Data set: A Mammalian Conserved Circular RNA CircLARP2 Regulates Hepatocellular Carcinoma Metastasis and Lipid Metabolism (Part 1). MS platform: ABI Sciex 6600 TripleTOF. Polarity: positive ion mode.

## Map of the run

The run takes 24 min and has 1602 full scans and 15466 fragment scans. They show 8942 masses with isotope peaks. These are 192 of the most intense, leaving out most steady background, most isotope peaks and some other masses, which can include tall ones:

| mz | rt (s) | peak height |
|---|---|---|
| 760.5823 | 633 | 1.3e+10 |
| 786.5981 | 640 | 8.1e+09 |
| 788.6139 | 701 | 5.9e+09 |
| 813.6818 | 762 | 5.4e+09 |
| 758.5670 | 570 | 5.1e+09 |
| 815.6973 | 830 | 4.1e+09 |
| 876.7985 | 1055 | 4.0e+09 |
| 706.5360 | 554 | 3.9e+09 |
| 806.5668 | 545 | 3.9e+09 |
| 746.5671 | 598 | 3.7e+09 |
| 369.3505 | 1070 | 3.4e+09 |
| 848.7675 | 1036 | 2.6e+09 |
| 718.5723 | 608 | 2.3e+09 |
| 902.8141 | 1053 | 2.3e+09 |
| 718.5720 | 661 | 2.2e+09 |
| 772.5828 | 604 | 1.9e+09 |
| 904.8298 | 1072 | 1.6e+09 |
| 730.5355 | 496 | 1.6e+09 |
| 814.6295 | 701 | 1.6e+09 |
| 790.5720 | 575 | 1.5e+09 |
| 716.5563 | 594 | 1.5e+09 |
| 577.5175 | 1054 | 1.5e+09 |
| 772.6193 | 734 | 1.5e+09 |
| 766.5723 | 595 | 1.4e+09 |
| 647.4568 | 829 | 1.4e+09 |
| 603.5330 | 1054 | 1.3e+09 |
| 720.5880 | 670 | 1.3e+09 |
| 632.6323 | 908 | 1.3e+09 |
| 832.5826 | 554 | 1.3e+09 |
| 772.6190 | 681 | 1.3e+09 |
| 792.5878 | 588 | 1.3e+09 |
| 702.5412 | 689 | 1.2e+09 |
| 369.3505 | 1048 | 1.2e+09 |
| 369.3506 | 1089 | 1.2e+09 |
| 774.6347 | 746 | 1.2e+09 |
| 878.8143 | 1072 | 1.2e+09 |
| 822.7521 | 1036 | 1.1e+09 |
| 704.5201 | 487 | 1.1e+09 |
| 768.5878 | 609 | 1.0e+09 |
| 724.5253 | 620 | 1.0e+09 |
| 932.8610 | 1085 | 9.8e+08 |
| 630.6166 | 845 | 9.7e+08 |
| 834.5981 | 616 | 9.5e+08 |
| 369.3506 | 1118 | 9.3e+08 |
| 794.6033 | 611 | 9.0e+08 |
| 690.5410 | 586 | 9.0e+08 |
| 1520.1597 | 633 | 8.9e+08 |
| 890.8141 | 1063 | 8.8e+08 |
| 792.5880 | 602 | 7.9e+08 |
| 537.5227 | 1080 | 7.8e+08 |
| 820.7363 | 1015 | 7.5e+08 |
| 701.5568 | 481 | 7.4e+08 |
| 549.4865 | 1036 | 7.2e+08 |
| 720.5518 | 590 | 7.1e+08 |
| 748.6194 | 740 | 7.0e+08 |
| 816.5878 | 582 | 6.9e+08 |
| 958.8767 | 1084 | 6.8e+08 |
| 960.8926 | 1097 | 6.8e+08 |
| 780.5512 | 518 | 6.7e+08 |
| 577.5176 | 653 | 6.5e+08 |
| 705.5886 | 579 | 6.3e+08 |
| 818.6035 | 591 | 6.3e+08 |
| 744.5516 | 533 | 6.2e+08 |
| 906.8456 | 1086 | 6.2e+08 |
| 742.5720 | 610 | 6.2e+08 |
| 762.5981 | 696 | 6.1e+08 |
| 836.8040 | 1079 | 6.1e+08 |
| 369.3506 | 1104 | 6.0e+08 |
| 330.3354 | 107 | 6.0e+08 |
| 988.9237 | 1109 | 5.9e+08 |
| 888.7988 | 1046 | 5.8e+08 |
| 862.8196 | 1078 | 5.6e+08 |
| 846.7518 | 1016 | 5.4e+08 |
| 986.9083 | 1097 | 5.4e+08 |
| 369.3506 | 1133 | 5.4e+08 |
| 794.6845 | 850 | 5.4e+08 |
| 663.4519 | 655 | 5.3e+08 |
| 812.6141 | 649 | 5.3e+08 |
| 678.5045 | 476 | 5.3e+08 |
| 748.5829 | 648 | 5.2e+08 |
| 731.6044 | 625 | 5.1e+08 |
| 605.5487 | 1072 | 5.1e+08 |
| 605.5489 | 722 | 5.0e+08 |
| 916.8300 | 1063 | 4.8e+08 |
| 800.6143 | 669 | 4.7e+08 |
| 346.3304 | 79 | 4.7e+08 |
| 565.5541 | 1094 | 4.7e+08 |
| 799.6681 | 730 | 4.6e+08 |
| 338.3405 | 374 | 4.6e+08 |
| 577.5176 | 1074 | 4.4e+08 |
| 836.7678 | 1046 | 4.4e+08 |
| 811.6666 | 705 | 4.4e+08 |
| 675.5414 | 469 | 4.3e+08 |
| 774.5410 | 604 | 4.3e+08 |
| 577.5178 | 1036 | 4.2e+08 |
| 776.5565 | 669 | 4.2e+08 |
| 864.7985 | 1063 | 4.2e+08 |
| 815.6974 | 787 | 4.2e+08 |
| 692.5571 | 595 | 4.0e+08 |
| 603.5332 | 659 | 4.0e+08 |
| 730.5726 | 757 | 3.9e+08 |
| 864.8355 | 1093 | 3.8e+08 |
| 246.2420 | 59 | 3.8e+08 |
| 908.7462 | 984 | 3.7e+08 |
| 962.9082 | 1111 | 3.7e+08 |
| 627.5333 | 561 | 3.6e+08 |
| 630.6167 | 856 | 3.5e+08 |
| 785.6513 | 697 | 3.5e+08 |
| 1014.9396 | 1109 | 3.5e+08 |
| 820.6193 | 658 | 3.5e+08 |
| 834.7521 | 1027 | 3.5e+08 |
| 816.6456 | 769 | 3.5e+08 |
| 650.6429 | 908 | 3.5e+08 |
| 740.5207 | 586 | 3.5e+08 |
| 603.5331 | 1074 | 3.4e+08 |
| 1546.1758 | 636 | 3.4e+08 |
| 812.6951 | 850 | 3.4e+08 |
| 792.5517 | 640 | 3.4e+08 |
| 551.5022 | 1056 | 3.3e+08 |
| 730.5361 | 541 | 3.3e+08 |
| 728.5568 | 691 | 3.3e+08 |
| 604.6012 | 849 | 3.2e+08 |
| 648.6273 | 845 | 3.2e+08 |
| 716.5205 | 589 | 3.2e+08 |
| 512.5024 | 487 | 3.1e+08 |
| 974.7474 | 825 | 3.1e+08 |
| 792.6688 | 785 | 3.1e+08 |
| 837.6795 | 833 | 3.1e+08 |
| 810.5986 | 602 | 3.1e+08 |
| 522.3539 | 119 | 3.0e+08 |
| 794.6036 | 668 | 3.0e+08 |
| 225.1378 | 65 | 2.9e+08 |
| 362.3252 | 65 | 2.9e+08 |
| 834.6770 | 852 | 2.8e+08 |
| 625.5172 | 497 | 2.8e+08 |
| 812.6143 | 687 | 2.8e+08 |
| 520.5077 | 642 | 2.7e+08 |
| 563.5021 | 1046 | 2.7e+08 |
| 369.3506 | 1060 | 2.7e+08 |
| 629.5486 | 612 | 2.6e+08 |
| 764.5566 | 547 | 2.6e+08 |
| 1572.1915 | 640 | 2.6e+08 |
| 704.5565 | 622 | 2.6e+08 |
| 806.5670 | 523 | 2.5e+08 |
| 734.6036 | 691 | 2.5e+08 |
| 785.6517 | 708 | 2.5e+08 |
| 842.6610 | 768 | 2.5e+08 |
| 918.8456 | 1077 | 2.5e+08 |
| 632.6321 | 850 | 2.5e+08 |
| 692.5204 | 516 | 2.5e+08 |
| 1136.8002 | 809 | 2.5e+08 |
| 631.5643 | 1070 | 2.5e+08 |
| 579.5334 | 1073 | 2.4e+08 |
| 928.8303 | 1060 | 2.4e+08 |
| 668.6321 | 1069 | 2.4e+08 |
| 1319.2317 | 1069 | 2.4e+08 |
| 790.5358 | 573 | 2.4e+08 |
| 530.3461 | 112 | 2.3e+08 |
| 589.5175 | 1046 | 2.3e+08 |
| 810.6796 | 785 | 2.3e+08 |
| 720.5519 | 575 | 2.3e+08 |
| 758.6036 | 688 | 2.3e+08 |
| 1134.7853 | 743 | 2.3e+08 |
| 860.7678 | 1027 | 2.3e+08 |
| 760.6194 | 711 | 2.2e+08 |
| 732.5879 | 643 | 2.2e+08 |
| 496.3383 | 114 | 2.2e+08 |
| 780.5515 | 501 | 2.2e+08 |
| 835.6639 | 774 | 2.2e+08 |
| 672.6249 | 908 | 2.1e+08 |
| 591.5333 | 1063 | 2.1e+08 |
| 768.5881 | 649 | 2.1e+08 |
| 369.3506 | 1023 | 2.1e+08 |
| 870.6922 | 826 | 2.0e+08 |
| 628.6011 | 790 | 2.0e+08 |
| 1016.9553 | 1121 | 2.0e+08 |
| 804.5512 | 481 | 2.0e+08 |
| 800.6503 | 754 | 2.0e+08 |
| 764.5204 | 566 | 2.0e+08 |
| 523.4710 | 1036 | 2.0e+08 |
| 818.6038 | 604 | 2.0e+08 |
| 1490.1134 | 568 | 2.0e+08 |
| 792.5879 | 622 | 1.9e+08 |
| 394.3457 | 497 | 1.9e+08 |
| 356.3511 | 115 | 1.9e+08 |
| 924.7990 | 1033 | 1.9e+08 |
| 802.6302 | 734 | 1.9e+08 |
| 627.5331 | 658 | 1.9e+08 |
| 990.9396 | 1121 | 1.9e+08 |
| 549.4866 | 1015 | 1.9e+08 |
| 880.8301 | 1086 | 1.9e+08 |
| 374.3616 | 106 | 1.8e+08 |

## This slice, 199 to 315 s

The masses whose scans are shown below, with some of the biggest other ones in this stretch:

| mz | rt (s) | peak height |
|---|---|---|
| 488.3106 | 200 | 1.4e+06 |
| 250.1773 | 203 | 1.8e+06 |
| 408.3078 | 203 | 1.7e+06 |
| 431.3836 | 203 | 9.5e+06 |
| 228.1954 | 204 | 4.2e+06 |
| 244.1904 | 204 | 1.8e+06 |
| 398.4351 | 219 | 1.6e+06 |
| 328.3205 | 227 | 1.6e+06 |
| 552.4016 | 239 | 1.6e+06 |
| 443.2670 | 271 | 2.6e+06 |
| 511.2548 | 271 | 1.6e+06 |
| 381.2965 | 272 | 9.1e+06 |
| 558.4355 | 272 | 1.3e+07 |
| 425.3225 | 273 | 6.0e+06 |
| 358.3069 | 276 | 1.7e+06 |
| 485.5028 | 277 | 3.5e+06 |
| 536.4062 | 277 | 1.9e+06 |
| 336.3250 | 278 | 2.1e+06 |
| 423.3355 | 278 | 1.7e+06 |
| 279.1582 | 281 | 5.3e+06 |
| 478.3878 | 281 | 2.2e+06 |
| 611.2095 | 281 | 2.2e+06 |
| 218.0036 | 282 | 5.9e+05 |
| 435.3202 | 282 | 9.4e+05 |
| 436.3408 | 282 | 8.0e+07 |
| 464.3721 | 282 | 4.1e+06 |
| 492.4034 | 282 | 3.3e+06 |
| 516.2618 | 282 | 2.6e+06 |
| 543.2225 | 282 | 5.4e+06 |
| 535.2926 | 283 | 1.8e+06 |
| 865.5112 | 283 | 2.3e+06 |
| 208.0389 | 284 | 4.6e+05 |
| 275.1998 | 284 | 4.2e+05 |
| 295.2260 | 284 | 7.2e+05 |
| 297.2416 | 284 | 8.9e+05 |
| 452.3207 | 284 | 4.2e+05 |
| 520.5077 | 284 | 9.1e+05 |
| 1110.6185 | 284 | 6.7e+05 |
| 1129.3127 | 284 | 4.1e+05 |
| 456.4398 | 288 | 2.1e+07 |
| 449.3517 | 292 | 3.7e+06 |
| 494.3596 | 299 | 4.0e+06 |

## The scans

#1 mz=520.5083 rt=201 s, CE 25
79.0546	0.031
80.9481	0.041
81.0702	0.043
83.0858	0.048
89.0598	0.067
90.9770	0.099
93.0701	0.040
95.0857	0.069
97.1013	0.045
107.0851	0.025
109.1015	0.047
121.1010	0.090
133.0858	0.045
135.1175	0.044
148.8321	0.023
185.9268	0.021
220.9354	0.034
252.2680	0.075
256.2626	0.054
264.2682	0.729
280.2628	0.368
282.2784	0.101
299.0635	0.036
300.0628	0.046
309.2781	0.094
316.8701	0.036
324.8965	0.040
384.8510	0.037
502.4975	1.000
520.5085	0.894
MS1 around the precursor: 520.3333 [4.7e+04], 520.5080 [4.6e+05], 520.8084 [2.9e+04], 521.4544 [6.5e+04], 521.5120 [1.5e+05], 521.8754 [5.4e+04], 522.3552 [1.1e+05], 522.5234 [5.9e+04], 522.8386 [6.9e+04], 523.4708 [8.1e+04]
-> ceramide; Cer 18:1;O2/16:0; C34H67NO3; [M+H-H2O]+. Double-bond positions are not determined.
Fragment ions: 81.0702 C6H9+ | 83.0858 C6H11+ | 95.0857 C7H11+ | 97.1013 C7H13+ | 109.1015 C8H13+ | 121.1010 C9H13+ | 135.1175 C10H15+ | 252.2680 C17H34N+ | 256.2626 C16H34NO+ | 264.2682 C18H34N+ | 280.2628 C18H34NO+ | 282.2784 C18H36NO+ | 309.2781 C20H37O2+ | 502.4975 C34H64NO+ (loss of H2O) | 520.5085 precursor

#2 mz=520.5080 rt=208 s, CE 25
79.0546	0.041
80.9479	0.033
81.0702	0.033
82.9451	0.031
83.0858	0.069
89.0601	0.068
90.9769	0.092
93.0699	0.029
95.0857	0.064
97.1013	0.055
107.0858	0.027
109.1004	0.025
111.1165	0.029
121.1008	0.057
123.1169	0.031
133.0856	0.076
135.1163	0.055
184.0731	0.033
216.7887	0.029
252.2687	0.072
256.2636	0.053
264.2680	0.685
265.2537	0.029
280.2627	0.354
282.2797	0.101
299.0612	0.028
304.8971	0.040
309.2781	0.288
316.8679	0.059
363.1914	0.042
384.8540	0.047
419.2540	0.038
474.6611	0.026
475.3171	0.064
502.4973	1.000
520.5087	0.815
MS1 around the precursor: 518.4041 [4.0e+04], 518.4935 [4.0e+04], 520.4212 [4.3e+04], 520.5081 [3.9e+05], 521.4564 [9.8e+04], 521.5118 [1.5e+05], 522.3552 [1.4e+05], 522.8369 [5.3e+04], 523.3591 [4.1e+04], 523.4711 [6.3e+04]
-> Level 3: Cer 18:1;O2/16:0 | C34H67NO3 | [M+H-H2O]+. Double-bond positions are not determined.
Fragment ions: 79.0546 C6H7+ | 83.0858 C6H11+ | 95.0857 C7H11+ | 97.1013 C7H13+ | 121.1008 C9H13+ | 135.1163 C10H15+ | 252.2687 C17H34N+ | 256.2636 C16H34NO+ | 264.2680 C18H34N+ | 280.2627 C18H34NO+ | 282.2797 C18H36NO+ | 309.2781 C20H37O2+ | 502.4973 C34H64NO+ (loss of H2O) | 520.5087 precursor

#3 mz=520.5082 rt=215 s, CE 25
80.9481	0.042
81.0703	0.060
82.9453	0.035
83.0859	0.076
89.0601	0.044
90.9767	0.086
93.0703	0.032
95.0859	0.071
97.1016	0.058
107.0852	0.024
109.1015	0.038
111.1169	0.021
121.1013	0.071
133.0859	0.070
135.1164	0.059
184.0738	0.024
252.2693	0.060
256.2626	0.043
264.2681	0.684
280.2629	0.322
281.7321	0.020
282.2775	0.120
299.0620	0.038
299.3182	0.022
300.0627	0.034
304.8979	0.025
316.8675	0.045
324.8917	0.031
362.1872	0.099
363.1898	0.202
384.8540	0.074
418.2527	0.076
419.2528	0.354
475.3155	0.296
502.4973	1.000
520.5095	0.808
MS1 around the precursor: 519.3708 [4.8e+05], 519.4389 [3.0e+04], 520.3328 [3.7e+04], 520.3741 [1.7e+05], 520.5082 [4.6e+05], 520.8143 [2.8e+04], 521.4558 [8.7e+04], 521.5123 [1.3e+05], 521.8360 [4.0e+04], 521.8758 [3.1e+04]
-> Level 3: Cer 18:1;O2/16:0 | C34H67NO3 | [M+H-H2O]+.
Fragment ions: 81.0703 C6H9+ | 83.0859 C6H11+ | 95.0859 C7H11+ | 97.1016 C7H13+ | 121.1013 C9H13+ | 135.1164 C10H15+ | 252.2693 C17H34N+ | 256.2626 C16H34NO+ | 264.2681 C18H34N+ | 280.2629 C18H34NO+ | 502.4973 C34H64NO+ (loss of H2O) | 520.5095 precursor

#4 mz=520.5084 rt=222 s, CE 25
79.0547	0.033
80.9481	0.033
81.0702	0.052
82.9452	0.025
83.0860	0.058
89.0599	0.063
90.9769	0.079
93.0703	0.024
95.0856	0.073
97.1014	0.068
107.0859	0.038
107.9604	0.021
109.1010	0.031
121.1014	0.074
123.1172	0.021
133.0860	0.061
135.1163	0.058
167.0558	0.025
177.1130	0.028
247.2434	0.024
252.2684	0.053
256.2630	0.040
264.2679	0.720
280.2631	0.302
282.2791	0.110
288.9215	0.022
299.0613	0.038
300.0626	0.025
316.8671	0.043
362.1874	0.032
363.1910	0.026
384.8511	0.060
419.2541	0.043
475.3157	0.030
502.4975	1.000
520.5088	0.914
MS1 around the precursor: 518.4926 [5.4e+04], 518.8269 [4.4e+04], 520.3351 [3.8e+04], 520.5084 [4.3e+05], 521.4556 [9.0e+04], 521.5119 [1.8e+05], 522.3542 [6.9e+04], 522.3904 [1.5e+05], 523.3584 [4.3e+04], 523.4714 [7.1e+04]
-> Fragments are those of a ceramide. Mass fits Cer 18:1;O2/16:0, C34H67NO3, as [M+H-H2O]+. Double-bond positions are not determined.
Fragment ions: 81.0702 C6H9+ | 83.0860 C6H11+ | 95.0856 C7H11+ | 97.1014 C7H13+ | 121.1014 C9H13+ | 135.1163 C10H15+ | 252.2684 C17H34N+ | 264.2679 C18H34N+ | 280.2631 C18H34NO+ | 282.2791 C18H36NO+ | 502.4975 C34H64NO+ (loss of H2O) | 520.5088 precursor

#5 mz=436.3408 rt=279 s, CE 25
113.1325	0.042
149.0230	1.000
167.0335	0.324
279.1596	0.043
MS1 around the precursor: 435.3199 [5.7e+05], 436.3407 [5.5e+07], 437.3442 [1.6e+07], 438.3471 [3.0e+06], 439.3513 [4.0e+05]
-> Likely formula C26H42O4 ([M+NH4]+, ion C26H46NO4+). Confidence 0.83. Class: Benzene and substituted derivatives.
Fragment ions: 113.1325 C8H17+ | 149.0230 C8H5O3+ | 167.0335 C8H7O4+ | 279.1596 C16H23O4+ (loss of C10H23N)
Candidates for C26H42O4 [M+NH4]+, with the chance of each: Dinonyl phthalate, CCCCCCCCCOC(=O)c1ccccc1C(=O)OCCCCCCCCC 10% | dinonan-2-yl benzene-1,3-dicarboxylate, CCCCCCCC(C)OC(=O)c1cccc(C(=O)OC(C)CCCCCCC)c1 3% | Di(2,6-dimethyl-4-heptyl) phthalate, CC(C)CC(CC(C)C)OC(=O)c1ccccc1C(=O)OC(CC(C)C)CC(C)C 3% | not listed 84%

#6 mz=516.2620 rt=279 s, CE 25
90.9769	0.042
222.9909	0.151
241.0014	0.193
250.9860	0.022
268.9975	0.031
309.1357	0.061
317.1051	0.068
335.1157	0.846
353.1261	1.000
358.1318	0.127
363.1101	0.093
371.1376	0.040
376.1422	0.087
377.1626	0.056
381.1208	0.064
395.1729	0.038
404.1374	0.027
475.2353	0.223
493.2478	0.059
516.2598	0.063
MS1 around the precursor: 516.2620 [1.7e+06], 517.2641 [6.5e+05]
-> Formula candidates: C25H42NO8S+ 0.22. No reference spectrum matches.

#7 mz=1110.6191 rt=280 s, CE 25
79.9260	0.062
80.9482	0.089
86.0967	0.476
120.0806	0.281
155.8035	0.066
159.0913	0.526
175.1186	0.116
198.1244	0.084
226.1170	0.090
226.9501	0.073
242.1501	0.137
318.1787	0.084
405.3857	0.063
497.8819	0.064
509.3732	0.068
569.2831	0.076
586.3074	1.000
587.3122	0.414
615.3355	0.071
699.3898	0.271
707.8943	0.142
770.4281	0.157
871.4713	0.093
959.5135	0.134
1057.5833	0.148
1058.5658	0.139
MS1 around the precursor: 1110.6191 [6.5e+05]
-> By mass alone: 159.0913 C10H11N2+, 120.0806 C8H10N+, 86.0967 C5H12N+. Formula: undetermined. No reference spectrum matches.

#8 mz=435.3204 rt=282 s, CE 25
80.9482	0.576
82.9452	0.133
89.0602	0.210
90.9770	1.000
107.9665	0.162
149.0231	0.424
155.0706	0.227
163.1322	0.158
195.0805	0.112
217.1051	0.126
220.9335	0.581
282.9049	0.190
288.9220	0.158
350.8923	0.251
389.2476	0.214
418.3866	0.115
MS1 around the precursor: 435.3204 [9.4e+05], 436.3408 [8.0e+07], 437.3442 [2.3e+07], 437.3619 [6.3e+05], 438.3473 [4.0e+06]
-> By mass alone: 155.0706 C8H11O3+, 89.0602 C4H9O2+. Formula: undetermined. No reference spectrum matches.

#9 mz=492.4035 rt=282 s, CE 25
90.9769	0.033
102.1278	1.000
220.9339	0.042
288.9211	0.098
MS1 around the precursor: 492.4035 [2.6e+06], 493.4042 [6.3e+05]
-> Tentative composition C30H54NO4+. Confidence 0.82.
Fragment ions: 102.1278 C6H16N+

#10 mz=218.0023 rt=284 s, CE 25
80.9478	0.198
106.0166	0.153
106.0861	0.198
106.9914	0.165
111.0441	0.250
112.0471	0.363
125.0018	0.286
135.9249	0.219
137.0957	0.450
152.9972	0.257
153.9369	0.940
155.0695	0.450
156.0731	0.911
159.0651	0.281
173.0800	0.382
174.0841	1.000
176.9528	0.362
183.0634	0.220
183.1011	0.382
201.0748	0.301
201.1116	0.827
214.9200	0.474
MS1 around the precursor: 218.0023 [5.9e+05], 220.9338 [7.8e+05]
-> Formula: undetermined. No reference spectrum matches.

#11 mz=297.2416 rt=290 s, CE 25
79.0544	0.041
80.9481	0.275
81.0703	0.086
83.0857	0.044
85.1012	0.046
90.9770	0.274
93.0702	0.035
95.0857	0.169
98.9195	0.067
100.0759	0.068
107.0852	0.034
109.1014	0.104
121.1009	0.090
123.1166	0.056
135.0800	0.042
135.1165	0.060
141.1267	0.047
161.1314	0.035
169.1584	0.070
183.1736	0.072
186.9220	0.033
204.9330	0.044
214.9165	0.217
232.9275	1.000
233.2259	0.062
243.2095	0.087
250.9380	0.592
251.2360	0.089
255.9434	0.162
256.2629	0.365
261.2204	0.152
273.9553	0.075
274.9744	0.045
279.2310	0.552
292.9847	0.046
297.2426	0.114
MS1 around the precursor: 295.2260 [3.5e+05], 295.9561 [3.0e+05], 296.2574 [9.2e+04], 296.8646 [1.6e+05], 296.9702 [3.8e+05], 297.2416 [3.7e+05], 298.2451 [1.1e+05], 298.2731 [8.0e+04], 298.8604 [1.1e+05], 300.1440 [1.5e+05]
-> Tentative composition C18H33O3+. This ion alone may not settle the call. Some main peaks are unassigned, so the spectrum may be mixed. The spectrum may be mixed.

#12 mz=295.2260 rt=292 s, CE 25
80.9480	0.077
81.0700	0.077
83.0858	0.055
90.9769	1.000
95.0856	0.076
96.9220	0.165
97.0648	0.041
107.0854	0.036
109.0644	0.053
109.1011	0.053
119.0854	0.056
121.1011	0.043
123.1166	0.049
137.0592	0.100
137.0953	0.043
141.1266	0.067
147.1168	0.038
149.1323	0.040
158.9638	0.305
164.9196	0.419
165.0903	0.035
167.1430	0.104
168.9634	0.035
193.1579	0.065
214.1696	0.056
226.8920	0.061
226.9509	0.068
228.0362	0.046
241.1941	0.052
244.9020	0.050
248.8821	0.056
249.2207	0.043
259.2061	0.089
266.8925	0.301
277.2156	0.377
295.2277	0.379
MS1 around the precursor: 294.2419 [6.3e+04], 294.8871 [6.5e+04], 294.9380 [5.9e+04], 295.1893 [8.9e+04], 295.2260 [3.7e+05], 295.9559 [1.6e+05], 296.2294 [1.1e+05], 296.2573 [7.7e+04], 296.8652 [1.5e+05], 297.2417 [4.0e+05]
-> Tentative composition C18H31O3+. This scan alone may not settle the call. Some main peaks are unassigned, so the spectrum may be mixed.

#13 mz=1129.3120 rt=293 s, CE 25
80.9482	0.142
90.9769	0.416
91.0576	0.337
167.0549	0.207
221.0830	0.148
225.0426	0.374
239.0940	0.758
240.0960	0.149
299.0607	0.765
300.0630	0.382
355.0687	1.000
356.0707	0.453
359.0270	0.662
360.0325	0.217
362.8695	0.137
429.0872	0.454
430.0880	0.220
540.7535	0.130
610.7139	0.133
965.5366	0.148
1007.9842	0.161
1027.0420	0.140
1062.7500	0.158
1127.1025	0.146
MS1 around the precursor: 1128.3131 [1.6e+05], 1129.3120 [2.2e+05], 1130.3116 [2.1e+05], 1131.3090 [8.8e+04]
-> Likely siloxane background ion. Confidence 0.95.

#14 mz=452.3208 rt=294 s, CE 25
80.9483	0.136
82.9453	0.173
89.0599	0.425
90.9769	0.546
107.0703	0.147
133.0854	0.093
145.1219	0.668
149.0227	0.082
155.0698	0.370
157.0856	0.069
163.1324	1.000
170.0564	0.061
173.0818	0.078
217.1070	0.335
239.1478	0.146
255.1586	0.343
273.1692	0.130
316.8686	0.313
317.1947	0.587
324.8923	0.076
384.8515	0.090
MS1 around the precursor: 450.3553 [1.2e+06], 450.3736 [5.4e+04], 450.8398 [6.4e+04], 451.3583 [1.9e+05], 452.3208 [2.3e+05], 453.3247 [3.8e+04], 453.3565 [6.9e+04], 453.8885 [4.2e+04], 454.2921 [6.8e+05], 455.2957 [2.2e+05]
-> [M+NH4]+ of C22H42O8; probably Bis[2-(2-butoxyethoxy)ethyl] hexandioate, CCCCOCCOCCOC(=O)CCCCC(=O)OCCOCCOCCCC or a near isomer. Confidence 0.88.
Fragment ions: 89.0599 C4H9O2+ | 107.0703 C4H11O3+ | 133.0854 C6H13O3+ | 145.1219 C8H17O2+ | 149.0227 C8H5O3+ | 155.0698 C8H11O3+ | 157.0856 C8H13O3+ | 163.1324 C8H19O3+ | 173.0818 C8H13O4+ | 217.1070 C10H17O5+
Candidates for C22H42O8 [M+NH4]+, with the chance of each: Bis[2-(2-butoxyethoxy)ethyl] hexandioate, CCCCOCCOCCOC(=O)CCCCC(=O)OCCOCCOCCCC 34% | bis[2-(2-butoxyethoxy)ethyl] 2-propylpropanedioate, CCCCOCCOCCOC(=O)C(CCC)C(=O)OCCOCCOCCCC 4% | bis[2-[2-(2-methylpropoxy)ethoxy]ethyl] hexanedioate, CC(C)COCCOCCOC(=O)CCCCC(=O)OCCOCCOCC(C)C 4% | bis[2-(2-butoxyethoxy)ethyl] 3-methylpentanedioate, CCCCOCCOCCOC(=O)CC(C)CC(=O)OCCOCCOCCCC 3% | not listed 55%

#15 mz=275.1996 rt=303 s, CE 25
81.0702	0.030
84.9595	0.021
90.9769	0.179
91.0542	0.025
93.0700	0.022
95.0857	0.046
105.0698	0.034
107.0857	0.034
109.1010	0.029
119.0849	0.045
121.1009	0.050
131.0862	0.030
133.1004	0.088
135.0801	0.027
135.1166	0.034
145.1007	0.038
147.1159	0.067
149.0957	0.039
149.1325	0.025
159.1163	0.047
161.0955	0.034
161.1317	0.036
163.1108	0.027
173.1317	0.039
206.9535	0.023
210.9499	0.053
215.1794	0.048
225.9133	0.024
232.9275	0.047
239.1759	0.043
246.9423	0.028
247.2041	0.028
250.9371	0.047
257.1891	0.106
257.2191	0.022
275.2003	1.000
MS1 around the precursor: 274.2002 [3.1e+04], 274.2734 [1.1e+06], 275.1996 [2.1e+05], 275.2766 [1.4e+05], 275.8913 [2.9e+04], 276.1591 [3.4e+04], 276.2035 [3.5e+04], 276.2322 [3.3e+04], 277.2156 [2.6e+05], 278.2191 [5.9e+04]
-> Ion formula C18H27O2+; adduct and structure open. Confidence 1.00.
Fragment ions: 81.0702 C6H9+ (loss of C12H18O2) | 91.0542 C7H7+ (loss of C11H20O2) | 93.0700 C7H9+ (loss of C11H18O2) | 95.0857 C7H11+ (loss of C11H16O2) | 105.0698 C8H9+ (loss of C10H18O2) | 107.0857 C8H11+ (loss of C10H16O2) | 109.1010 C8H13+ (loss of C10H14O2) | 119.0849 C9H11+ (loss of C9H16O2) | 121.1009 C9H13+ (loss of C9H14O2) | 131.0862 C10H11+ (loss of C8H16O2) | 133.1004 C10H13+ (loss of C8H14O2) | 135.0801 C9H11O+ (loss of C9H16O) | 135.1166 C10H15+ (loss of C8H12O2) | 145.1007 C11H13+ (loss of C7H14O2) | 147.1159 C11H15+ (loss of C7H12O2) | 149.0957 C10H13O+ (loss of C8H14O) | 149.1325 C11H17+ (loss of C7H10O2) | 159.1163 C12H15+ (loss of C6H12O2) | 161.0955 C11H13O+ (loss of C7H14O) | 161.1317 C12H17+ (loss of C6H10O2) | 163.1108 C11H15O+ (loss of C7H12O) | 173.1317 C13H17+ (loss of C5H10O2) | 215.1794 C16H23+ (loss of C2H4O2) | 257.1891 C18H25O+ (loss of H2O) | 275.2003 precursor

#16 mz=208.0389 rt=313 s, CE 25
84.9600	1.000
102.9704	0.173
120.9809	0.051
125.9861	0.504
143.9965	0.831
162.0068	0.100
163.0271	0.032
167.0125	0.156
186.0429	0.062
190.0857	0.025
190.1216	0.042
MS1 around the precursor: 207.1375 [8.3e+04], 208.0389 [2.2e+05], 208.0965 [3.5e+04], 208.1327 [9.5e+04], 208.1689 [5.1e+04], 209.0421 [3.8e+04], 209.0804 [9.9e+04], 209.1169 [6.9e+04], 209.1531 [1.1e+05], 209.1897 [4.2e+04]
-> Likely calcium adduct ion: CaC7H10N3O2+. Confidence 0.80.

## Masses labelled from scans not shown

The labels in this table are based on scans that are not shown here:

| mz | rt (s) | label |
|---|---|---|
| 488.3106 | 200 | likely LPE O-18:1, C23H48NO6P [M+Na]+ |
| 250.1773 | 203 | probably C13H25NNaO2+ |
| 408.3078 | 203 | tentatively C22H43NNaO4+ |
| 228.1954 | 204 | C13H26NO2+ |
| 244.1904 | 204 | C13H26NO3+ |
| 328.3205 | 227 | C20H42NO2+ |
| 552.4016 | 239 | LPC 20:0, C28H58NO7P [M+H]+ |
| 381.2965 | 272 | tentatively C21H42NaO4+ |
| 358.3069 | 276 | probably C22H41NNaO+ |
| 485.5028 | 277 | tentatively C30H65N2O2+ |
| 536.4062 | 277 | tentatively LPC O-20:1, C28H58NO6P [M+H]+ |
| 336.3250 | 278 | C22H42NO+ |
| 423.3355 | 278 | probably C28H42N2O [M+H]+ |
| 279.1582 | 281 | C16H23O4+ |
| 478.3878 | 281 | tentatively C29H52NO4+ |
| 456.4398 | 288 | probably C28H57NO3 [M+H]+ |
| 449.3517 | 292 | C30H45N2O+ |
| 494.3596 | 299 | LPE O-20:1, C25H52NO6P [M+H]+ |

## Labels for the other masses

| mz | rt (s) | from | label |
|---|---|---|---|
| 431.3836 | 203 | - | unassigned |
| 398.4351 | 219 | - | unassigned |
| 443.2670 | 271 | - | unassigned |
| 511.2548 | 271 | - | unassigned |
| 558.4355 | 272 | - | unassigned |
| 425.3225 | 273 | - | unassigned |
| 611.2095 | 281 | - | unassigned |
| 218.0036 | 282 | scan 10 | unassigned |
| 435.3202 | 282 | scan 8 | unassigned |
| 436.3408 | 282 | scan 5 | probably C26H42O4 [M+NH4]+ |
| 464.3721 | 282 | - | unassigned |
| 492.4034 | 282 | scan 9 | tentatively C30H54NO4+ |
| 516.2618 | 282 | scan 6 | unassigned |
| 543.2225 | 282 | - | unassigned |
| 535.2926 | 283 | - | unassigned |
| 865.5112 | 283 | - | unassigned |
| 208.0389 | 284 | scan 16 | probably a calcium adduct ion |
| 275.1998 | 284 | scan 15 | C18H27O2+ |
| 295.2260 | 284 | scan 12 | tentatively C18H31O3+ (the spectrum may be mixed) |
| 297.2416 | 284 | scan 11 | tentatively C18H33O3+ (the spectrum may be mixed) |
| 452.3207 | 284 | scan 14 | likely Bis[2-(2-butoxyethoxy)ethyl] hexandioate or an isomer, C22H42O8 [M+NH4]+, usually a lab contaminant |
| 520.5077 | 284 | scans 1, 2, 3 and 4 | Cer 18:1;O2/16:0, C34H67NO3 [M+H-H2O]+ |
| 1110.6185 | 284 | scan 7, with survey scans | probably an isotope peak of 1110.2853 |
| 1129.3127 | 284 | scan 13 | probably a siloxane background ion |